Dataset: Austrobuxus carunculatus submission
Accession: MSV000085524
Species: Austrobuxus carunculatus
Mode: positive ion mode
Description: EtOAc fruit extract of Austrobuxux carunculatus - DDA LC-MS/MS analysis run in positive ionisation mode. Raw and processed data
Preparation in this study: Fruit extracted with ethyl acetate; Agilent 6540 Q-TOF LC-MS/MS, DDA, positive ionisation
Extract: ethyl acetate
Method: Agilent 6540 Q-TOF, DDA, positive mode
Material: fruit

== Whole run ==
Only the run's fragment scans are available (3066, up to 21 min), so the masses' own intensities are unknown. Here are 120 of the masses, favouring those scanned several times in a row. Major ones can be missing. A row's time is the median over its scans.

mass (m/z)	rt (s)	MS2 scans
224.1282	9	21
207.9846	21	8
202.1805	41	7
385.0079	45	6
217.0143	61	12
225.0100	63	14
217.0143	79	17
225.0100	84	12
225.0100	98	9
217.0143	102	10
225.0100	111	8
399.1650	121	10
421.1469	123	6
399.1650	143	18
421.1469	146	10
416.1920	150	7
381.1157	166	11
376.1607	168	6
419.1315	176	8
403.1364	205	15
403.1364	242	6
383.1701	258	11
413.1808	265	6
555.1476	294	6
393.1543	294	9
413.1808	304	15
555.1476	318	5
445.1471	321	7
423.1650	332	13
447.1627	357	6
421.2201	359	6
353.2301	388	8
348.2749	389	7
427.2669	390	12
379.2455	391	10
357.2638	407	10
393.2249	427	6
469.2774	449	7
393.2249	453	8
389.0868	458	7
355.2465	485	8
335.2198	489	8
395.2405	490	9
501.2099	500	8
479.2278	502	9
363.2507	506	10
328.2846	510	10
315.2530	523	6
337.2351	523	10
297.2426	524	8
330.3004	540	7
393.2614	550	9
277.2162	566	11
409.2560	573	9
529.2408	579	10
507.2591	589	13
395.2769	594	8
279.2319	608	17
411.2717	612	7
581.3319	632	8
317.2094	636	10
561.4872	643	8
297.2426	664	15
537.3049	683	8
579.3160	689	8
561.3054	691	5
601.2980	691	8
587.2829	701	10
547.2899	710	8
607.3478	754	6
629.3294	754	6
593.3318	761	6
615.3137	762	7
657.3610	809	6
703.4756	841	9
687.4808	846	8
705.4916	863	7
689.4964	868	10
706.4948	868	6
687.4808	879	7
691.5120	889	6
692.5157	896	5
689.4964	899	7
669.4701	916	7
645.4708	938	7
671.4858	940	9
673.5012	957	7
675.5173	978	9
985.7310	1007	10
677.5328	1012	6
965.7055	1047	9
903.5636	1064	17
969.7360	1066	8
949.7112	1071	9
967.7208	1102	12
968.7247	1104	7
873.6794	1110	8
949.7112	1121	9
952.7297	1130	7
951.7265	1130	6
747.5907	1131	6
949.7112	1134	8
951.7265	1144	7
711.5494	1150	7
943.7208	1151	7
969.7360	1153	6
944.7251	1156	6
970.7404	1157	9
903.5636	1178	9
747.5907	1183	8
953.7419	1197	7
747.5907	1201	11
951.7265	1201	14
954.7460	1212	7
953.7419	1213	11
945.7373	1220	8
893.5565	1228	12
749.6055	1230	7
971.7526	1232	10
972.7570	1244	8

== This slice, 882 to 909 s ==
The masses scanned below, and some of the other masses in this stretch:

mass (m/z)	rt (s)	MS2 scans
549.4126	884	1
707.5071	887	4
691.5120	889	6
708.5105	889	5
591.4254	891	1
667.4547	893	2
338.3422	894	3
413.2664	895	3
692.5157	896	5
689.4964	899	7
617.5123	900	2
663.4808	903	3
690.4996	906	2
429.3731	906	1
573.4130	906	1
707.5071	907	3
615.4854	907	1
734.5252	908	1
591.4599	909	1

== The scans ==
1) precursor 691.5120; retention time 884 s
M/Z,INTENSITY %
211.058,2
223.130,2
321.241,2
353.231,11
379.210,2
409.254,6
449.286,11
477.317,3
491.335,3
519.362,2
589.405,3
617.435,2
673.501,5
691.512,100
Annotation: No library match. No formula scored well. Neutral losses: H2O to 673.501.

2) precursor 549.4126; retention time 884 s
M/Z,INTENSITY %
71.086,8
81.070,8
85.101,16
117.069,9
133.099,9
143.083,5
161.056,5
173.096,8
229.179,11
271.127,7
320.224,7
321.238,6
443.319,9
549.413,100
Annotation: Fragment formulas: 229.179 C13H25O3+, 85.101 C6H13+. Best ion formula, uncertain: C31H58NaO6+.

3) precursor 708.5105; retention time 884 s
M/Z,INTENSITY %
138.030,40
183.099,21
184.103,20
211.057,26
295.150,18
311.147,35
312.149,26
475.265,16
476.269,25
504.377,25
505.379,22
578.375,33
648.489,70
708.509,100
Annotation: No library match. No formula scored well. Neutral losses: C2H4O2 to 648.489. Fragments with one fitting formula: 138.030 C5H4N3O2+.

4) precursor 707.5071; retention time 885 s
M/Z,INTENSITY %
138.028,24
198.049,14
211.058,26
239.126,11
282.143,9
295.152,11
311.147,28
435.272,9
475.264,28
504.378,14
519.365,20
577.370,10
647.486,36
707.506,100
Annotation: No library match. No formula scored well. Neutral losses: C2H4O2 to 647.486.

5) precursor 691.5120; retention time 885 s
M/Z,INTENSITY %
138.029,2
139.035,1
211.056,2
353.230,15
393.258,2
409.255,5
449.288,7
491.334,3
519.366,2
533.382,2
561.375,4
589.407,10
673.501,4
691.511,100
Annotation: Peaks explained: 589.407 C33H58NaO7+, 449.288 C24H42NaO6+, 353.230 C18H34NaO5+. Best ion formula, uncertain: C39H72NaO8+.

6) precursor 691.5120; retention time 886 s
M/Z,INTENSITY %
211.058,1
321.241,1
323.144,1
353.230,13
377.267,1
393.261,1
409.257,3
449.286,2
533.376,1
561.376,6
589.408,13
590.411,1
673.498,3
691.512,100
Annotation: Assigned ions: 589.408 C33H58NaO7+, 561.376 C31H54NaO7+, 449.286 C24H42NaO6+, 393.261 C21H38NaO5+, 353.230 C18H34NaO5+, 211.058 C8H12NaO5+. Best ion formula, uncertain: C39H72NaO8+.

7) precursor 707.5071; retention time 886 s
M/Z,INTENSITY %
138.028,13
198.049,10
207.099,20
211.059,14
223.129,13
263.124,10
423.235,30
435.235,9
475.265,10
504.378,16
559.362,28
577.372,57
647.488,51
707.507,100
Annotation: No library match. No formula scored well.

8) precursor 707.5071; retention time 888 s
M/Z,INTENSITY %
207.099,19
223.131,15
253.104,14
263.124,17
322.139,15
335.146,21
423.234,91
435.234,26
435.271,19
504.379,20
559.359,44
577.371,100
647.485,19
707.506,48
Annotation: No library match. Candidate ion formulas, none certain: C39H72NaO9+, score 0.27. Neutral losses: C2H4O2 to 647.485.

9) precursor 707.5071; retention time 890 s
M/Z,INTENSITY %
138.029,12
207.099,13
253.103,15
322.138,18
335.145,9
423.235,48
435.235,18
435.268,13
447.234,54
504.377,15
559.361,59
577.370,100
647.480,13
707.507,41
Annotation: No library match. No formula scored well.

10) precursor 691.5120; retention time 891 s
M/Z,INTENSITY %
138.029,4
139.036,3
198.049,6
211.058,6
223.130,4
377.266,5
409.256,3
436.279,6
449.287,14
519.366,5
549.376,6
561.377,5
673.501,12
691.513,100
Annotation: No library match. Candidate ion formulas, none certain: C39H72NaO8+, score 0.76. The first would be C39H72O8 as [M+Na]+. If C39H72NaO8+: assigned product ions: 673.501 C39H70NaO7+, 449.287 C24H42NaO6+. Neutral losses: H2O to 673.501.

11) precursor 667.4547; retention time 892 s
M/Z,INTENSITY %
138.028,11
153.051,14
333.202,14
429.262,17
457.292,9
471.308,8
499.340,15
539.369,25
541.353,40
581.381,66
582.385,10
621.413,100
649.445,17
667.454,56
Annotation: Peaks explained: 621.413 C37H58NaO6+, 541.353 C33H49O6+. Likely formula C39H64O7 ([M+Na]+, ion C39H64NaO7+).

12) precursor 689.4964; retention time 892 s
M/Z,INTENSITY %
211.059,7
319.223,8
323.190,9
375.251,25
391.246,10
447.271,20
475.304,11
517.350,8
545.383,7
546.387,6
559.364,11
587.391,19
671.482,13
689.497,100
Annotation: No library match. No formula scored well.

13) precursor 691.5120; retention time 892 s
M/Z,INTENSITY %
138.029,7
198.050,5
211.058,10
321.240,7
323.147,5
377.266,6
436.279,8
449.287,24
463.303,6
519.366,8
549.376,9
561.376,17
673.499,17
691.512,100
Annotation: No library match. Candidate ion formulas, none certain: C39H72NaO8+, score 0.44. Neutral losses: H2O to 673.499.

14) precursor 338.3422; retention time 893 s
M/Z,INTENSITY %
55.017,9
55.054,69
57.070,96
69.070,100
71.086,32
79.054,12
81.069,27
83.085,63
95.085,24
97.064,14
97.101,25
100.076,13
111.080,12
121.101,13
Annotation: Fragment formulas: 83.085 C6H11+, 81.069 C6H9+, 71.086 C5H11+, 69.070 C5H9+, 57.070 C4H9+, 55.054 C4H7+. Level 3: C22H43NO | [M+H]+ | FA 22:1 amide or isomer. (fatty acid amide)

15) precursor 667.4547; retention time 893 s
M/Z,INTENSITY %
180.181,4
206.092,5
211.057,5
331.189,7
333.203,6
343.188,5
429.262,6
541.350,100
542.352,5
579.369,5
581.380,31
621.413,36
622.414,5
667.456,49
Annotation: Likely formula C39H64O7 ([M+Na]+, ion C39H64NaO7+). This scan alone may not settle the call.

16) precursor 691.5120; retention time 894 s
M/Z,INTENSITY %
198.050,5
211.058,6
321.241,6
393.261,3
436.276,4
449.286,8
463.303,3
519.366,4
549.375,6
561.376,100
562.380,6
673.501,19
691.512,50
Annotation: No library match. Candidate ion formulas, none certain: C39H72NaO8+, score 0.67. The first would be C39H72O8 as [M+Na]+. If C39H72NaO8+: assigned ions: 673.501 C39H70NaO7+, 561.376 C31H54NaO7+, 549.375 C30H54NaO7+, 519.366 C29H52NaO6+, 449.286 C24H42NaO6+, 211.058 C8H12NaO5+. Neutral losses: H2O to 673.501.

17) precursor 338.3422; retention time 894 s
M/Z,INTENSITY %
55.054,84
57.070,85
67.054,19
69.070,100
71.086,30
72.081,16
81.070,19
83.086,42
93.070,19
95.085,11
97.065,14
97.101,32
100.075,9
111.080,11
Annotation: Fragments: 69.070 C5H9+, 57.070 C4H9+, 55.054 C4H7+. Likely formula C22H43NO ([M+H]+, ion C22H44NO+). Class: Fatty Acyls.

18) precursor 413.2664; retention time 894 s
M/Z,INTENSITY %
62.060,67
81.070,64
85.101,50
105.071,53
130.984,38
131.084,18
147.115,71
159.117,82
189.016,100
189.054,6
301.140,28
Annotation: Fragments: 189.016 C8H6NaO4+, 159.117 C12H15+, 81.070 C6H9+. Likely formula C24H38O4 ([M+Na]+, ion C24H38NaO4+).
Candidates for C24H38O4 [M+Na]+, with the chance of each:
- 0.37 Dioctyl Phthalate, CCCCCCCCOC(=O)c1ccccc1C(=O)OCCCCCCCC
- 0.63 something else

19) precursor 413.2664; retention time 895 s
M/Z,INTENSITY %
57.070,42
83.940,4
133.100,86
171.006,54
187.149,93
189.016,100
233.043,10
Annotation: Fragments: 189.016 C8H6NaO4+, 57.070 C4H9+. [M+Na]+ of C24H38O4; a weak lead is Dioctyl Phthalate, CCCCCCCCOC(=O)c1ccccc1C(=O)OCCCCCCCC or something close to it. Class: Benzene and substituted derivatives.

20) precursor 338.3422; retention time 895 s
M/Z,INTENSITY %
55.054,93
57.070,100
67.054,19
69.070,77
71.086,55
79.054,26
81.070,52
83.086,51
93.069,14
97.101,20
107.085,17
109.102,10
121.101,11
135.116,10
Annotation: Assigned ions: 57.070 C4H9+, 55.054 C4H7+. Ion formula C22H44NO+; adduct and structure open. Class: Fatty Acyls.

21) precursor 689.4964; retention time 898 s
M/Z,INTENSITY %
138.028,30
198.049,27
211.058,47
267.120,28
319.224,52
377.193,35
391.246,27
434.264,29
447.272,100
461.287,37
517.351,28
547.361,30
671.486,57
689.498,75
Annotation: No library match. Candidate ion formulas, none certain: C39H70NaO8+, score 0.76. The first would be C39H70O8 as [M+Na]+. If C39H70NaO8+: peaks explained: 671.486 C39H68NaO7+, 447.272 C24H40NaO6+. Neutral losses: H2O to 671.486.

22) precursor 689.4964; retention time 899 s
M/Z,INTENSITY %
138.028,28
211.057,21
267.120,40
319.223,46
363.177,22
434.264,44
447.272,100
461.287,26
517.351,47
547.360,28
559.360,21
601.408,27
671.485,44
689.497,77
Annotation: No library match. Candidate ion formulas, none certain: C39H70NaO8+, score 0.43. Neutral losses: H2O to 671.485.

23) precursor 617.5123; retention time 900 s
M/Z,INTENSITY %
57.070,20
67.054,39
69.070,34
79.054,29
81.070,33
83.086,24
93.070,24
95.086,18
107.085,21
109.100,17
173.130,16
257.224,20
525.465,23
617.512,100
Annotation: Best ion formula, uncertain: C37H70NaO5+. The call may need more than this one scan.

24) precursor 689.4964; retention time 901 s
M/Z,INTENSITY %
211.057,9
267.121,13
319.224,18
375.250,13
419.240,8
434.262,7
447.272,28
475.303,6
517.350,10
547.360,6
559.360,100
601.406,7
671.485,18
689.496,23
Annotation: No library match. Candidate ion formulas, none certain: C39H70NaO8+, score 0.76. The first would be C39H70O8 as [M+Na]+. If C39H70NaO8+: fragment formulas: 559.360 C31H52NaO7+, 447.272 C24H40NaO6+, 319.224 C18H32NaO3+. Neutral losses: H2O to 671.485.

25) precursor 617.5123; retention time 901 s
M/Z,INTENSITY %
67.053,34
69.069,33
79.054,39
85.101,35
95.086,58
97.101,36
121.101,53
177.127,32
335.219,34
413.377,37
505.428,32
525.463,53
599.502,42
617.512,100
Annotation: Best ion formula, uncertain: C37H70NaO5+. The call may need more than this one scan.

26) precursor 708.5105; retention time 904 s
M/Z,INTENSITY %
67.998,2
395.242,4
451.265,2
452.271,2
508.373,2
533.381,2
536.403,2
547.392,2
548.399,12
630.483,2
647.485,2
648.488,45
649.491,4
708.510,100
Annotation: Best ion formula, uncertain: C39H72NaO9+. The selected precursor is its M+1 isotope peak.

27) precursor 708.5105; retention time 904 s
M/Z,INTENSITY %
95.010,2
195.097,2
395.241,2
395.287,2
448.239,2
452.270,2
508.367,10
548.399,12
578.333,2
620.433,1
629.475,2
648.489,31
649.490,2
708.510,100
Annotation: Best ion formula, uncertain: C39H72NaO9+. The selected precursor is its M+1 isotope peak.

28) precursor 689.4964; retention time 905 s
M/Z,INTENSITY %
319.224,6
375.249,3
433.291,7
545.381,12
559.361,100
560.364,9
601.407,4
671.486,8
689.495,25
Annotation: Best ion formula, uncertain: C39H70NaO8+. Another ion of the same compound would help confirm this.

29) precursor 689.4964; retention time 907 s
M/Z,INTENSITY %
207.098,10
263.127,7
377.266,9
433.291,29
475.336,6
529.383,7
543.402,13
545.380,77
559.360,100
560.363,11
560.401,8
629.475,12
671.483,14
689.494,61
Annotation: Best ion formula, uncertain: C39H70NaO8+. Another ion of the same compound would help confirm this.

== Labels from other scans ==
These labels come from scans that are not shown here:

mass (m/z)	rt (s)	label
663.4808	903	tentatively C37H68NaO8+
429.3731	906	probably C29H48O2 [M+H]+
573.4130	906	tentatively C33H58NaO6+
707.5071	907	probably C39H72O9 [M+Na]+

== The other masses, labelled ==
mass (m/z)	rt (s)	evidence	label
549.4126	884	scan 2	tentatively C31H58NaO6+
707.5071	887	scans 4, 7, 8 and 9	no label
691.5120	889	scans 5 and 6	tentatively C39H72NaO8+
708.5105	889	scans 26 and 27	perhaps an isotope peak of C39H72NaO9+
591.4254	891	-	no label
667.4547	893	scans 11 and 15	probably C39H64O7 [M+Na]+
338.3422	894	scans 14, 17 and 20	tentatively FA 22:1 amide or an isomer, C22H43NO [M+H]+, usually a lab contaminant
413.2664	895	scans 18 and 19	tentatively Dioctyl Phthalate or an isomer, C24H38O4 [M+Na]+, usually a lab contaminant
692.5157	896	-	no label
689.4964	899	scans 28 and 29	tentatively C39H70NaO8+
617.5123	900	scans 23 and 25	tentatively C37H70NaO5+
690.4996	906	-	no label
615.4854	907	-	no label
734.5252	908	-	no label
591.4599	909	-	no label